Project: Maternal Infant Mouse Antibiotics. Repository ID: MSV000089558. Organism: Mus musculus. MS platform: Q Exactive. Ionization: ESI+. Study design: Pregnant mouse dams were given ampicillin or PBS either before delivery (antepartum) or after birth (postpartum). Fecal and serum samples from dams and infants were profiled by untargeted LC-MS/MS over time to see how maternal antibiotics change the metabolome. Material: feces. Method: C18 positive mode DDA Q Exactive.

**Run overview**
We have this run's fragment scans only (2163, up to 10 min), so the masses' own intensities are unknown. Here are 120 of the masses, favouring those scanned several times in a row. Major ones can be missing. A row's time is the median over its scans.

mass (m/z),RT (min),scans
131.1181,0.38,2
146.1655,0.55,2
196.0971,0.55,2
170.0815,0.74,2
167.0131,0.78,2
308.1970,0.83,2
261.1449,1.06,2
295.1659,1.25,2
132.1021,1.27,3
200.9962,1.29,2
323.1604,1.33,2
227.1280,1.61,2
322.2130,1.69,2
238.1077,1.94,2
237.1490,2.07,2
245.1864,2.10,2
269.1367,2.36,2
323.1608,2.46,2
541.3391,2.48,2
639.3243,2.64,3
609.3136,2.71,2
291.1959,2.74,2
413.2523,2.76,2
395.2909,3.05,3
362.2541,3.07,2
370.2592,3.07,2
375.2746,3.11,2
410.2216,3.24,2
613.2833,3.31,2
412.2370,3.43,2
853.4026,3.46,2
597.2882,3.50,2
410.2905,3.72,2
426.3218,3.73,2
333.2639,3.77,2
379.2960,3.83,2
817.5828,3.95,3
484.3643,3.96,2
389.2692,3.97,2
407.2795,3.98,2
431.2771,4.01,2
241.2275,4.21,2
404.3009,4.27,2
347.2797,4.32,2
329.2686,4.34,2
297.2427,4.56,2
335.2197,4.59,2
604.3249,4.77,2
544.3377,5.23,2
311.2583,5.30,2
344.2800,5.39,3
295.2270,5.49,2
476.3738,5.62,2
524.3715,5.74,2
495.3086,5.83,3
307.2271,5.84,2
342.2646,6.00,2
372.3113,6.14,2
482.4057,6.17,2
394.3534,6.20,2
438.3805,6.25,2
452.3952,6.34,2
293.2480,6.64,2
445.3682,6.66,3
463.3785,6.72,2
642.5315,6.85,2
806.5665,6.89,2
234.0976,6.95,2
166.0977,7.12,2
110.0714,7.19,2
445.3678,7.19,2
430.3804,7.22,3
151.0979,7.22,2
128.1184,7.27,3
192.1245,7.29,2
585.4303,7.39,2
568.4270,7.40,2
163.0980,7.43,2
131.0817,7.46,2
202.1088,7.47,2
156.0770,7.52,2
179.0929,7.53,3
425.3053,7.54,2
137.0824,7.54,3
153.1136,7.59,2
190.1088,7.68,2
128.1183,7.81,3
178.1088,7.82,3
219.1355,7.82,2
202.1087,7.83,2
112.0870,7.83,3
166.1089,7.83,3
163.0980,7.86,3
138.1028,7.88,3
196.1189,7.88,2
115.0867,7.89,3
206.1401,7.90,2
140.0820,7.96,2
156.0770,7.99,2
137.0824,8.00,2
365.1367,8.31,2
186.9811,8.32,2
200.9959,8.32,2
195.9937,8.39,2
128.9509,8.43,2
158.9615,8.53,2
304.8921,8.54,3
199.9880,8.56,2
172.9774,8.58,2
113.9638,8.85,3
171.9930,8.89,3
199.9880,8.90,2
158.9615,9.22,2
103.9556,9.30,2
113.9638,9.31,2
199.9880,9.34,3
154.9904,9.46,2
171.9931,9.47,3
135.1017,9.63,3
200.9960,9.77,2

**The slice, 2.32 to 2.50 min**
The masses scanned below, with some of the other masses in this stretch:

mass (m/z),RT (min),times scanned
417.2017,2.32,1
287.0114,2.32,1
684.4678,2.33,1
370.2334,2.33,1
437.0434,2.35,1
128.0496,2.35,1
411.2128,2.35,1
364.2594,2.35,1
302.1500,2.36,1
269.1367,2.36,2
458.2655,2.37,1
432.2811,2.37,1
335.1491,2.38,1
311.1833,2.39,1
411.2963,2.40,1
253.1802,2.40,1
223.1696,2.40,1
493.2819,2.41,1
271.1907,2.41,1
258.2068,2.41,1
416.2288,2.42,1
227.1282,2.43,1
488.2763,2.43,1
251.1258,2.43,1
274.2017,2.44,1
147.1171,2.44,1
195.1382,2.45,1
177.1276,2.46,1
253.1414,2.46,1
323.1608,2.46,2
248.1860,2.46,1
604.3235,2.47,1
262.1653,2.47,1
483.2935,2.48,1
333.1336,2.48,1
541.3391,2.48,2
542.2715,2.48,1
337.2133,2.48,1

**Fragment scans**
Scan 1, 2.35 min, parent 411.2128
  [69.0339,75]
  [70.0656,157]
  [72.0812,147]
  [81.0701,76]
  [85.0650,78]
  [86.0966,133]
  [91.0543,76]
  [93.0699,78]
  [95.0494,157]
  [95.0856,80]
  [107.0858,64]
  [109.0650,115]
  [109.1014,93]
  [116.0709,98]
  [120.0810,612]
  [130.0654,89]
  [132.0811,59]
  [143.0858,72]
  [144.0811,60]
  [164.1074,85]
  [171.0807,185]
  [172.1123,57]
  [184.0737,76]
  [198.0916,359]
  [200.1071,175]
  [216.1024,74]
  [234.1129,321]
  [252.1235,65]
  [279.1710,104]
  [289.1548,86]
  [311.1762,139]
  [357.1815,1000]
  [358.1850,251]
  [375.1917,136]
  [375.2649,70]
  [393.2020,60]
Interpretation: Likely formula C20H30N2O7 ([M+H]+, ion C20H31N2O7+). (p = 0.78).
Peak assignments: 69.0339: C4H5O+; 70.0656: C4H8N+; 72.0812: C4H10N+; 81.0701: C6H9+; 85.0650: C5H9O+; 86.0966: C5H12N+; 91.0543: C7H7+; 93.0699: C7H9+; 95.0494: C6H7O+; 95.0856: C7H11+; 107.0858: C8H11+; 109.0650: C7H9O+; 109.1014: C8H13+; 116.0709: C5H10NO2+; 120.0810: C8H10N+; 130.0654: C9H8N+; 132.0811: C9H10N+; 143.0858: C11H11+; 144.0811: C10H10N+; 164.1074: C10H14NO+; 171.0807: C12H11O+; 172.1123: C12H14N+; 198.0916: C13H12NO+; 200.1071: C13H14NO+; 216.1024: C13H14NO2+; 234.1129: C13H16NO3+; 252.1235: C13H18NO4+; 279.1710: C15H23N2O3+; 289.1548: C16H21N2O3+; 311.1762: C19H23N2O2+; 357.1815: C20H25N2O4+ (loss of 3 H2O); 375.1917: C20H27N2O5+ (loss of 2 H2O); 393.2020: C20H29N2O6+ (loss of H2O)

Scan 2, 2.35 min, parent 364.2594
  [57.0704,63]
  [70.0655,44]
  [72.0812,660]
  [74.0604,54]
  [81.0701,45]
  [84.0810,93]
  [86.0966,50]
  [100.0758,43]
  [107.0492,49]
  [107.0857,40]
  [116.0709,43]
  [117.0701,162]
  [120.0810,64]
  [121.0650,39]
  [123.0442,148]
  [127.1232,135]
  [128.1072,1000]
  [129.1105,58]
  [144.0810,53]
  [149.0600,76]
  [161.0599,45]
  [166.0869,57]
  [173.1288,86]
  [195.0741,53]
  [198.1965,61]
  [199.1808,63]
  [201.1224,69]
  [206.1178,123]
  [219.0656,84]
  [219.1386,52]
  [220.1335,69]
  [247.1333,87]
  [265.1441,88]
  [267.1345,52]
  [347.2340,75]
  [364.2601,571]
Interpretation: Likely formula C20H33N3O3 ([M+H]+, ion C20H34N3O3+). (p = 0.71).
Peak assignments: 57.0704: C4H9+; 70.0655: C4H8N+; 72.0812: C4H10N+; 74.0604: C3H8NO+; 81.0701: C6H9+; 84.0810: C5H10N+; 86.0966: C5H12N+; 100.0758: C5H10NO+; 107.0492: C7H7O+; 116.0709: C5H10NO2+; 117.0701: C9H9+; 120.0810: C8H10N+; 123.0442: C7H7O2+; 127.1232: C7H15N2+; 128.1072: C7H14NO+; 144.0810: C10H10N+; 149.0600: C9H9O2+; 161.0599: C10H9O2+; 166.0869: C9H12NO2+; 173.1288: C8H17N2O2+; 198.1965: C11H24N3+; 199.1808: C11H23N2O+; 206.1178: C12H16NO2+; 219.1386: C14H19O2+; 220.1335: C13H18NO2+; 247.1333: C15H19O3+; 347.2340: C20H31N2O3+ (loss of NH3); 364.2601: C20H34N3O3+ precursor

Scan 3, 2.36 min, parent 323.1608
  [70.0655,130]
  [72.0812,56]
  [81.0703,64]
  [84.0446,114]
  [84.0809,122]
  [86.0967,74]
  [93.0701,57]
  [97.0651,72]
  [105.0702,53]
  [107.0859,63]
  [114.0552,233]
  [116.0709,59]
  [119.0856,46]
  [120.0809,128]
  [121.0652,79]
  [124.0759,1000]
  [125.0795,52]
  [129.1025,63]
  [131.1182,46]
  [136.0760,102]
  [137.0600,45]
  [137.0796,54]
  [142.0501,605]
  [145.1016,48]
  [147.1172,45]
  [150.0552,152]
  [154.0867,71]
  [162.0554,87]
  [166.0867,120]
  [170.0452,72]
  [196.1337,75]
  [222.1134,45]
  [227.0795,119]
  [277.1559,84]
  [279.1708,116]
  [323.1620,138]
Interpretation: Tentative composition C16H23N2O5+. (p = 0.88).
Peak assignments: 70.0655: C4H8N+; 72.0812: C4H10N+; 81.0703: C6H9+; 84.0446: C4H6NO+; 84.0809: C5H10N+; 86.0967: C5H12N+; 93.0701: C7H9+; 97.0651: C6H9O+; 105.0702: C8H9+; 107.0859: C8H11+; 114.0552: C5H8NO2+; 116.0709: C5H10NO2+; 119.0856: C9H11+; 120.0809: C8H10N+; 121.0652: C8H9O+; 124.0759: C7H10NO+; 129.1025: C6H13N2O+; 131.1182: C6H15N2O+; 136.0760: C8H10NO+; 137.0600: C8H9O2+; 142.0501: C6H8NO3+; 145.1016: C11H13+; 147.1172: C11H15+; 150.0552: C8H8NO2+; 154.0867: C8H12NO2+; 162.0554: C9H8NO2+; 166.0867: C9H12NO2+; 170.0452: C7H8NO4+; 196.1337: C11H18NO2+; 222.1134: C12H16NO3+; 227.0795: C10H13NO5+•; 277.1559: C15H21N2O3+ (loss of CH2O2); 279.1708: C15H23N2O3+ (loss of CO2); 323.1620: C16H23N2O5+ precursor

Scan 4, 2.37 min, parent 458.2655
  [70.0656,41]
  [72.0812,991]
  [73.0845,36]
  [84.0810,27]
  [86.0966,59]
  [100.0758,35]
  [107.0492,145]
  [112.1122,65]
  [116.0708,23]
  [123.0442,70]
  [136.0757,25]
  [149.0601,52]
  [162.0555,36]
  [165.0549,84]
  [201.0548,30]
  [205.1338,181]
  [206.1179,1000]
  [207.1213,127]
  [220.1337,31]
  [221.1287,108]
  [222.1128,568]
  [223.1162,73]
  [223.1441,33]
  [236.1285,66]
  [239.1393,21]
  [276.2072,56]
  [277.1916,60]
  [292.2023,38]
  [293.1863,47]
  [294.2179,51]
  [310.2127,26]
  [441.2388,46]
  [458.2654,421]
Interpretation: Likely formula C25H35N3O5 ([M+H]+, ion C25H36N3O5+). (p = 0.99). Class: Phenols.
Chance of each structure for C25H35N3O5 [M+H]+: NCCCCN(CCCNC(=O)CCc1ccc(O)cc1)C(=O)CCc1ccc(O)c(O)c1 (in silico): 0.10; NCCCCN(CCCNC(=O)CCc1ccc(O)c(O)c1)C(=O)CCc1ccc(O)cc1 (in silico): 0.06; not listed: 0.84
Peak assignments: 70.0656: C4H8N+; 72.0812: C4H10N+; 86.0966: C5H12N+; 107.0492: C7H7O+; 112.1122: C7H14N+; 123.0442: C7H7O2+; 149.0601: C9H9O2+; 165.0549: C9H9O3+; 205.1338: C12H17N2O+; 206.1179: C12H16NO2+; 221.1287: C12H17N2O2+; 222.1128: C12H16NO3+; 236.1285: C13H18NO3+; 276.2072: C16H26N3O+; 277.1916: C16H25N2O2+; 293.1863: C16H25N2O3+; 294.2179: C16H28N3O2+; 441.2388: C25H33N2O5+ (loss of NH3); 458.2654: C25H36N3O5+ precursor

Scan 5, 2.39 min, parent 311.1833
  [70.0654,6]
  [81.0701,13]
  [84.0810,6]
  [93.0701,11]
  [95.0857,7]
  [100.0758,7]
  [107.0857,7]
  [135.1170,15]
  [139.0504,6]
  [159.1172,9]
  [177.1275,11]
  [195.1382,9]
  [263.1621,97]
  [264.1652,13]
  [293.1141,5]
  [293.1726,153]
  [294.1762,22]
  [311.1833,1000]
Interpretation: Likely formula C15H28O5 ([M+Na]+, ion C15H28NaO5+). (p = 0.72).
Peak assignments: 81.0701: C6H9+; 93.0701: C7H9+; 95.0857: C7H11+; 107.0857: C8H11+; 135.1170: C10H15+; 159.1172: C12H15+; 177.1275: C12H17O+; 195.1382: C12H19O2+; 263.1621: C14H24NaO3+ (loss of CH4O2); 293.1726: C15H26NaO4+ (loss of H2O); 311.1833: C15H28NaO5+ precursor

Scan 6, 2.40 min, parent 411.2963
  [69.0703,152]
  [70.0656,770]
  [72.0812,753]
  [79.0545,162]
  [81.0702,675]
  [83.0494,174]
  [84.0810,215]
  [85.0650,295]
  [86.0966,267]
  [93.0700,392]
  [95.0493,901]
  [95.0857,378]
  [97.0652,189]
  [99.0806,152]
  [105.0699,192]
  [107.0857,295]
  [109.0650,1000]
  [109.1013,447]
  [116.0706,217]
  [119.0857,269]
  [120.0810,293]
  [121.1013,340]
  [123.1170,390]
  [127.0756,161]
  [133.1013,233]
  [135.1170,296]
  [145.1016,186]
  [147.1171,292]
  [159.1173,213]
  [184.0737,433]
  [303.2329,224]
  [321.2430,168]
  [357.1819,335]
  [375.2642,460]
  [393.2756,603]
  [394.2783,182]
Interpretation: Fragments with one fitting formula: 159.1173 C12H15+, 147.1171 C11H15+, 145.1016 C11H13+, 135.1170 C10H15+, 133.1013 C10H13+, 127.0756 C7H11O2+, 123.1170 C9H15+, 120.0810 C8H10N+, 119.0857 C9H11+, 116.0706 C5H10NO2+, 109.1013 C8H13+, 109.0650 C7H9O+, 107.0857 C8H11+, 105.0699 C8H9+, 99.0806 C6H11O+, 97.0652 C6H9O+, 95.0857 C7H11+, 95.0493 C6H7O+, 93.0700 C7H9+, 86.0966 C5H12N+, 85.0650 C5H9O+, 84.0810 C5H10N+, 83.0494 C5H7O+, 81.0702 C6H9+, 79.0545 C6H7+, 72.0812 C4H10N+, 70.0656 C4H8N+, 69.0703 C5H9+. Possible markers: 120.0810 (phenylalanine immonium), 84.0810 (lysine or pipecolate immonium), 70.0656 (proline immonium).

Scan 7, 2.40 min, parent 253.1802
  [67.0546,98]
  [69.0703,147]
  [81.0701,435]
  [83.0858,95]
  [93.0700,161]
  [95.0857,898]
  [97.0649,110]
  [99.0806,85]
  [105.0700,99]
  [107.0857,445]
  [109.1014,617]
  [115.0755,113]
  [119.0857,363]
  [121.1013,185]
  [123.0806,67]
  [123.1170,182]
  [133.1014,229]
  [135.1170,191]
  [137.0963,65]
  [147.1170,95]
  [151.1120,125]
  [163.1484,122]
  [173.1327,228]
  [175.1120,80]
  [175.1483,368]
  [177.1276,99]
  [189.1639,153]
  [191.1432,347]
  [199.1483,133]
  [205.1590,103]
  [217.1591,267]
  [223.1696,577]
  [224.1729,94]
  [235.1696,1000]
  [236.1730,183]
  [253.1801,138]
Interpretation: Level 3: related to the [M+H-H2O]+ ion of 5-hydroxyculmorin, CC1(C)C(O)CCC2(C)C3C(O)CC2(C)C(O)C31, with +O (+15.9949 Da). Ion formula C15H25O3+. The formula is firmer than the structure.
Peak assignments: 67.0546: C5H7+; 69.0703: C5H9+; 81.0701: C6H9+; 83.0858: C6H11+; 93.0700: C7H9+; 95.0857: C7H11+; 97.0649: C6H9O+; 99.0806: C6H11O+; 105.0700: C8H9+; 107.0857: C8H11+; 109.1014: C8H13+; 115.0755: C6H11O2+; 119.0857: C9H11+; 123.0806: C8H11O+; 123.1170: C9H15+; 133.1014: C10H13+; 135.1170: C10H15+; 137.0963: C9H13O+; 147.1170: C11H15+; 151.1120: C10H15O+; 173.1327: C13H17+; 175.1120: C12H15O+; 175.1483: C13H19+ (loss of C2H6O3); 177.1276: C12H17O+ (loss of C3H8O2); 191.1432: C13H19O+ (loss of C2H6O2); 217.1591: C15H21O+ (loss of 2 H2O); 235.1696: C15H23O2+ (loss of H2O); 253.1801: C15H25O3+ precursor

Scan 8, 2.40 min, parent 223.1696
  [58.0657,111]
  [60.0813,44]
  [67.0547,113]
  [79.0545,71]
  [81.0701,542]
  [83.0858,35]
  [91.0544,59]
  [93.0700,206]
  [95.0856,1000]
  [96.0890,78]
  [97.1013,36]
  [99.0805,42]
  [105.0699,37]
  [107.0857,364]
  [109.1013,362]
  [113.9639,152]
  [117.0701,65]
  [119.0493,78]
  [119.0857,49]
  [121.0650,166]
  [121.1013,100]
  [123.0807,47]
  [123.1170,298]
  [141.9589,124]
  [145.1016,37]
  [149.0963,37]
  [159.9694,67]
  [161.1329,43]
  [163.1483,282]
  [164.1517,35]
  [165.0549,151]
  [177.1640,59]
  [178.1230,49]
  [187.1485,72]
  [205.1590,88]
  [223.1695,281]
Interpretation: The ion is C14H23O2+. (p = 0.99).
Peak assignments: 67.0547: C5H7+; 79.0545: C6H7+; 81.0701: C6H9+; 91.0544: C7H7+; 93.0700: C7H9+; 95.0856: C7H11+; 99.0805: C6H11O+; 107.0857: C8H11+; 109.1013: C8H13+; 117.0701: C9H9+; 119.0493: C8H7O+; 119.0857: C9H11+; 121.0650: C8H9O+; 123.0807: C8H11O+; 123.1170: C9H15+; 161.1329: C12H17+ (loss of C2H6O2); 163.1483: C12H19+ (loss of C2H4O2); 177.1640: C13H21+ (loss of CH2O2); 187.1485: C14H19+ (loss of 2 H2O); 205.1590: C14H21O+ (loss of H2O); 223.1695: C14H23O2+ precursor

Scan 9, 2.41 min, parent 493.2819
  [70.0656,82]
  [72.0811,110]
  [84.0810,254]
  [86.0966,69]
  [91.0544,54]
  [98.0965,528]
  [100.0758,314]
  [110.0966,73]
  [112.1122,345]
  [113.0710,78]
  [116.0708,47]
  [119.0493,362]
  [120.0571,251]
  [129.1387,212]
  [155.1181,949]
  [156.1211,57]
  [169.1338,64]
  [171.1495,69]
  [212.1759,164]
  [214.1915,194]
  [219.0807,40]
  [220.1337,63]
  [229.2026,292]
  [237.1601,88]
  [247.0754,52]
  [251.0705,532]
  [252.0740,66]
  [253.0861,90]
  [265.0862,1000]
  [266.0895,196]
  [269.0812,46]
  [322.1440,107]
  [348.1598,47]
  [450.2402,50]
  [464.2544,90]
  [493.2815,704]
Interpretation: Tentatively O=C1C2c3cc(ccc3OC2c2ccc(O)cc2)C2CC(O)=NCCCN1CCCCNCCCN2 or a related isomer (C28H36N4O4, [M+H]+). (p = 0.51).
Chance of each structure for C28H36N4O4 [M+H]+: O=C1C2c3cc(ccc3OC2c2ccc(O)cc2)C2CC(O)=NCCCN1CCCCNCCCN2: 0.35; O=C1CC2NCCCNCCCCN(CCCN1)C(=O)C=Cc1ccc(O)c(c1)Oc1ccc2cc1: 0.12; O=C1CC2NCCCNCCCCN(CCCN1)C(=O)C1c3c(cccc32)OC1c1ccc(O)cc1: 0.11; O=C1CC2NCCCCNCCCN(CCCN1)C(=O)C1c3cc2ccc3OC1c1ccc(O)cc1: 0.06; not listed: 0.36
Peak assignments: 70.0656: C4H8N+; 72.0811: C4H10N+; 84.0810: C5H10N+; 86.0966: C5H12N+; 91.0544: C7H7+; 98.0965: C6H12N+; 100.0758: C5H10NO+; 110.0966: C7H12N+; 112.1122: C7H14N+; 113.0710: C5H9N2O+; 116.0708: C5H10NO2+; 119.0493: C8H7O+; 120.0571: C8H8O+•; 129.1387: C7H17N2+; 155.1181: C8H15N2O+; 169.1338: C9H17N2O+; 171.1495: C9H19N2O+; 212.1759: C11H22N3O+; 214.1915: C11H24N3O+; 219.0807: C16H11O+; 220.1337: C13H18NO2+; 229.2026: C11H25N4O+; 237.1601: C13H21N2O2+; 247.0754: C17H11O2+; 251.0705: C16H11O3+; 253.0861: C16H13O3+; 265.0862: C17H13O3+; 269.0812: C16H13O4+; 322.1440: C20H20NO3+; 348.1598: C22H22NO3+; 450.2402: C26H32N3O4+ (loss of C2H5N); 464.2544: C27H34N3O4+ (loss of CH3N); 493.2815: C28H37N4O4+ precursor

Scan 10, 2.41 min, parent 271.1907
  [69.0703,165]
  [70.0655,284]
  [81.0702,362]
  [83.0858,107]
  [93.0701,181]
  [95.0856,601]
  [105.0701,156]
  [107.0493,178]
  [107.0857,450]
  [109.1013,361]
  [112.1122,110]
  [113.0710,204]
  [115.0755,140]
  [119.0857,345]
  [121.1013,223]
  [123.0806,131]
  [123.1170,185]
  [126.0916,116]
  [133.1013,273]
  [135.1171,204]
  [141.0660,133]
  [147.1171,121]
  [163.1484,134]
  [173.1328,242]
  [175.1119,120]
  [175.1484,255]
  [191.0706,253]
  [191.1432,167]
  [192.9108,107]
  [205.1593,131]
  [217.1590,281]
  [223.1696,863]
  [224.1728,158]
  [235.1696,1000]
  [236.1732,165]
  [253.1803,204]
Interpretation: Formula C15H26O4 ([M+H]+), rings plus double bonds: 3. No structure assigned.
Peak assignments: 69.0703: C5H9+; 81.0702: C6H9+; 83.0858: C6H11+; 93.0701: C7H9+; 95.0856: C7H11+; 105.0701: C8H9+; 107.0493: C7H7O+; 107.0857: C8H11+; 109.1013: C8H13+; 115.0755: C6H11O2+; 119.0857: C9H11+; 123.0806: C8H11O+; 123.1170: C9H15+; 133.1013: C10H13+; 135.1171: C10H15+; 147.1171: C11H15+; 163.1484: C12H19+; 173.1328: C13H17+; 175.1119: C12H15O+; 175.1484: C13H19+; 191.1432: C13H19O+; 205.1593: C14H21O+; 217.1590: C15H21O+ (loss of 3 H2O); 223.1696: C14H23O2+ (loss of CH4O2); 235.1696: C15H23O2+ (loss of 2 H2O); 253.1803: C15H25O3+ (loss of H2O)

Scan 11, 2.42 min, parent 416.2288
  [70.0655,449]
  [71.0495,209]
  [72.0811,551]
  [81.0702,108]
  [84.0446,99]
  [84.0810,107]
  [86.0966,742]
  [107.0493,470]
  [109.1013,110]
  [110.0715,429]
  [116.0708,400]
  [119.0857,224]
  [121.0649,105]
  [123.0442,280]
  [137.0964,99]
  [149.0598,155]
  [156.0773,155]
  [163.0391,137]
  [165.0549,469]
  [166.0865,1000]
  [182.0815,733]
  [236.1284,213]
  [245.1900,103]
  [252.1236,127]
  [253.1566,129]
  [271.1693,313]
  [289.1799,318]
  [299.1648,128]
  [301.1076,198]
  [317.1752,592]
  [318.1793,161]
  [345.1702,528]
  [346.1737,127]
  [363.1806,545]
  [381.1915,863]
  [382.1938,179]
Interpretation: Tentative composition C20H34NO8+. (p = 0.81).
Peak assignments: 71.0495: C4H7O+; 81.0702: C6H9+; 107.0493: C7H7O+; 109.1013: C8H13+; 119.0857: C9H11+; 121.0649: C8H9O+; 123.0442: C7H7O2+; 137.0964: C9H13O+; 149.0598: C9H9O2+; 163.0391: C9H7O3+; 165.0549: C9H9O3+; 166.0865: C9H12NO2+; 182.0815: C9H12NO3+; 236.1284: C13H18NO3+; 245.1900: C17H25O+; 252.1236: C13H18NO4+; 271.1693: C18H23O2+; 289.1799: C18H25O3+; 299.1648: C19H23O3+; 317.1752: C19H25O4+; 345.1702: C20H25O5+; 363.1806: C20H27O6+ (loss of 2 H2O + NH3); 381.1915: C20H29O7+ (loss of H2O + NH3)

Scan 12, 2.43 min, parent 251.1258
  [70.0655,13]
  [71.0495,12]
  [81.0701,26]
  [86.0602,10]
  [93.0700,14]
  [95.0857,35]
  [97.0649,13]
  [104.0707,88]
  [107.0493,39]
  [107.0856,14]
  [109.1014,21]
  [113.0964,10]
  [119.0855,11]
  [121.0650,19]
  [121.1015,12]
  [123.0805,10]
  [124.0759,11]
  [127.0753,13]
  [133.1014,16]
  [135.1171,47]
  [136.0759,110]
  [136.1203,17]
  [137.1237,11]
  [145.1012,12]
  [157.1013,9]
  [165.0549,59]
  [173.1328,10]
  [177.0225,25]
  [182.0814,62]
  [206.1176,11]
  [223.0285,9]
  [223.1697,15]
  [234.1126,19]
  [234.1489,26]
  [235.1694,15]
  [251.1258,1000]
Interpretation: Fragments with one fitting formula: 145.1012 C11H13+, 135.1171 C10H15+, 127.0753 C7H11O2+, 123.0805 C8H11O+, 113.0964 C7H13O+, 109.1014 C8H13+, 107.0856 C8H11+, 104.0707 C4H10NO2+, 97.0649 C6H9O+, 95.0857 C7H11+, 93.0700 C7H9+, 86.0602 C4H8NO+, 81.0701 C6H9+, 71.0495 C4H7O+, 70.0655 C4H8N+.

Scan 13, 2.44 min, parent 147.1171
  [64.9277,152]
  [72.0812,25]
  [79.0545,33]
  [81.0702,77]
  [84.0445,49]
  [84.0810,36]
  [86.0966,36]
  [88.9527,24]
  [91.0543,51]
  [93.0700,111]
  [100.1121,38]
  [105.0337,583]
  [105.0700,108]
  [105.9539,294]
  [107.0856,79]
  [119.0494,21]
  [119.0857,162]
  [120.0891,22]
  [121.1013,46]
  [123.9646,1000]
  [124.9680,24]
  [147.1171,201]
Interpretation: The ion is C11H15+. This scan alone may not settle the call. Some main peaks are unassigned, so the spectrum may be mixed.

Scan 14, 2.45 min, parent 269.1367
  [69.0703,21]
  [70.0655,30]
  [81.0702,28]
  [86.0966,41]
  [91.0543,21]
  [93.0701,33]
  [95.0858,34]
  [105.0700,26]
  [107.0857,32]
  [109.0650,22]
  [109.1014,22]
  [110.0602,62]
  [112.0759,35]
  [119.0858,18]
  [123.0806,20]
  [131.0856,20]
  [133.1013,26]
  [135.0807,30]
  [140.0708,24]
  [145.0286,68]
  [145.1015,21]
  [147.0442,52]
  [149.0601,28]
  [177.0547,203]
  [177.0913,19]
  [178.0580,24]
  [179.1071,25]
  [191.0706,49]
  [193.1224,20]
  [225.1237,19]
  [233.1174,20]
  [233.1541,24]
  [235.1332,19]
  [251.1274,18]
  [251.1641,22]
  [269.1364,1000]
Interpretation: Fragments with one fitting formula: 145.1015 C11H13+, 135.0807 C9H11O+, 133.1013 C10H13+, 131.0856 C10H11+, 123.0806 C8H11O+, 119.0858 C9H11+, 112.0759 C6H10NO+, 110.0602 C6H8NO+, 109.1014 C8H13+, 109.0650 C7H9O+, 107.0857 C8H11+, 105.0700 C8H9+, 95.0858 C7H11+, 93.0701 C7H9+, 91.0543 C7H7+, 86.0966 C5H12N+, 81.0702 C6H9+, 70.0655 C4H8N+, 69.0703 C5H9+. Possible markers: 86.0966 (leucine or isoleucine immonium).

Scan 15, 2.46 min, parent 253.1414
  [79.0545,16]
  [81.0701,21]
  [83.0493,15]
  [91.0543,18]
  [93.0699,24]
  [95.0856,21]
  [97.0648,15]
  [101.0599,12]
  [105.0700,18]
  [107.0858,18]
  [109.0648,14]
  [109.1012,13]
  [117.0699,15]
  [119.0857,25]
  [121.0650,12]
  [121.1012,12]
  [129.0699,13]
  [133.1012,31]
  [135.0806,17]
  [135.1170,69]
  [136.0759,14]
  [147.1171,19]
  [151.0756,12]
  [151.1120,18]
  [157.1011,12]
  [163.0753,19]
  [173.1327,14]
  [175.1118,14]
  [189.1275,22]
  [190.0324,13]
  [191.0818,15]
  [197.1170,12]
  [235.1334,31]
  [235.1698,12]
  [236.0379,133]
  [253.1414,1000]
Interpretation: Tentative composition C12H22NaO4+. (p = 0.76).
Chance of each structure for C12H22O4 [M+Na]+: Dodecanedioic acid, O=C(O)CCCCCCCCCCC(=O)O: 0.11; not listed: 0.89
Peak assignments: 79.0545: C6H7+; 81.0701: C6H9+; 83.0493: C5H7O+; 91.0543: C7H7+; 93.0699: C7H9+; 95.0856: C7H11+; 97.0648: C6H9O+; 101.0599: C5H9O2+; 105.0700: C8H9+; 107.0858: C8H11+; 109.0648: C7H9O+; 109.1012: C8H13+; 117.0699: C9H9+; 119.0857: C9H11+; 121.0650: C8H9O+; 129.0699: C10H9+; 133.1012: C10H13+; 135.0806: C9H11O+; 135.1170: C10H15+; 147.1171: C11H15+; 151.0756: C9H11O2+; 151.1120: C10H15O+; 157.1011: C12H13+; 175.1118: C12H15O+; 197.1170: C11H17O3+; 253.1414: C12H22NaO4+ precursor

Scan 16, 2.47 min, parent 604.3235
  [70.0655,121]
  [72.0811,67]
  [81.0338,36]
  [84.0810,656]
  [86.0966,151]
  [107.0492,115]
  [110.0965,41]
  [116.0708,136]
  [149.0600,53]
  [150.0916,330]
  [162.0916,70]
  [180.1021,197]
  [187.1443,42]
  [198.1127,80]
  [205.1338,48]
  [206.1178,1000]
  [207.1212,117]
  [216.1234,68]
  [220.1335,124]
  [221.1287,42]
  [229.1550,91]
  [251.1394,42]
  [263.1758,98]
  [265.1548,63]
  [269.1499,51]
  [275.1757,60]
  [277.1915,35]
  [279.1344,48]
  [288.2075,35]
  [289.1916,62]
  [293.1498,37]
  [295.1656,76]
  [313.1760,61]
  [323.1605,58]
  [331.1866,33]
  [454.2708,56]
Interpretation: Formula candidates: C31H46N3O9+ 0.44. Fragments with one fitting formula: 150.0916 C9H12NO+, 116.0708 C5H10NO2+, 107.0492 C7H7O+, 86.0966 C5H12N+, 84.0810 C5H10N+, 72.0811 C4H10N+, 70.0655 C4H8N+. Possible markers: 86.0966 (leucine or isoleucine immonium), 84.0810 (lysine or pipecolate immonium).

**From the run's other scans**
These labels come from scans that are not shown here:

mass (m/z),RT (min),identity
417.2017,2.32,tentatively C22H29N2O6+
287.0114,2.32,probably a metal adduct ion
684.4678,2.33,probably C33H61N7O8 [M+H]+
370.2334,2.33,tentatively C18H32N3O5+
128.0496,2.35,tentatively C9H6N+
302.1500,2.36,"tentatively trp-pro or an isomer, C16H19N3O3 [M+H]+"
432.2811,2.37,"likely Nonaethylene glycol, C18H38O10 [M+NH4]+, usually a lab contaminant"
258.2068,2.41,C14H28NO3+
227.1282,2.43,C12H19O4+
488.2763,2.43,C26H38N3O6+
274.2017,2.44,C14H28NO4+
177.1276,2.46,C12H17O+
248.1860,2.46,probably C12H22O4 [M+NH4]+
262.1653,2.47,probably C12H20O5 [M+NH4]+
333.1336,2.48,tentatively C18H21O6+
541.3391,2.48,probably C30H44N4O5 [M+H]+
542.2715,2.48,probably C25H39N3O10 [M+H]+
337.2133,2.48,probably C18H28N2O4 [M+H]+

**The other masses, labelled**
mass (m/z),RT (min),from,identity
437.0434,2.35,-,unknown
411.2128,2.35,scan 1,probably C20H30N2O7 [M+H]+
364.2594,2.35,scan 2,probably C20H33N3O3 [M+H]+
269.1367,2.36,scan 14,unknown
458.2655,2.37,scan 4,probably C25H35N3O5 [M+H]+
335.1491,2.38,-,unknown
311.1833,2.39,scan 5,probably C15H28O5 [M+Na]+
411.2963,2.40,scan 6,unknown
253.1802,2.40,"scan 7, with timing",probably [M+H-H2O]+ of the molecule that gives 271.1907 (C15H26O4)
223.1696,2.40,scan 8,C14H23O2+
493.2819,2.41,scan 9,"tentatively O=C1C2c3cc(ccc3OC2c2ccc(O)cc2)C2CC(O)=NCCCN1CCCCNCCCN2 or an isomer, C28H36N4O4 [M+H]+"
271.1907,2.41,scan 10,probably C15H26O4 [M+H]+
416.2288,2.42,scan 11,tentatively C20H34NO8+
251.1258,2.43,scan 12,unknown
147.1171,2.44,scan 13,probably C11H15+ (the spectrum may be mixed)
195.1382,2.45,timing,probably [M+H-2H2O]+ of the molecule that gives 248.1860 (C12H22O4)
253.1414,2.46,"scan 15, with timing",probably [M+Na]+ of the molecule that gives 248.1860 (C12H22O4)
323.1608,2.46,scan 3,tentatively C16H23N2O5+
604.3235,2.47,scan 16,unknown
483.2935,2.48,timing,probably [2M+Na]+ of the molecule that gives 248.1860 (C12H22O4)

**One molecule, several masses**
- At 2.41 min, 2 masses probably come from one molecule, C15H26O4: 271.1907 [M+H]+ and 253.1802 [M+H-H2O]+.
- At 2.46 min, 4 masses probably come from one molecule, C12H22O4: 248.1860 [M+NH4]+, 253.1414 [M+Na]+, 195.1382 [M+H-2H2O]+ and 483.2935 [2M+Na]+.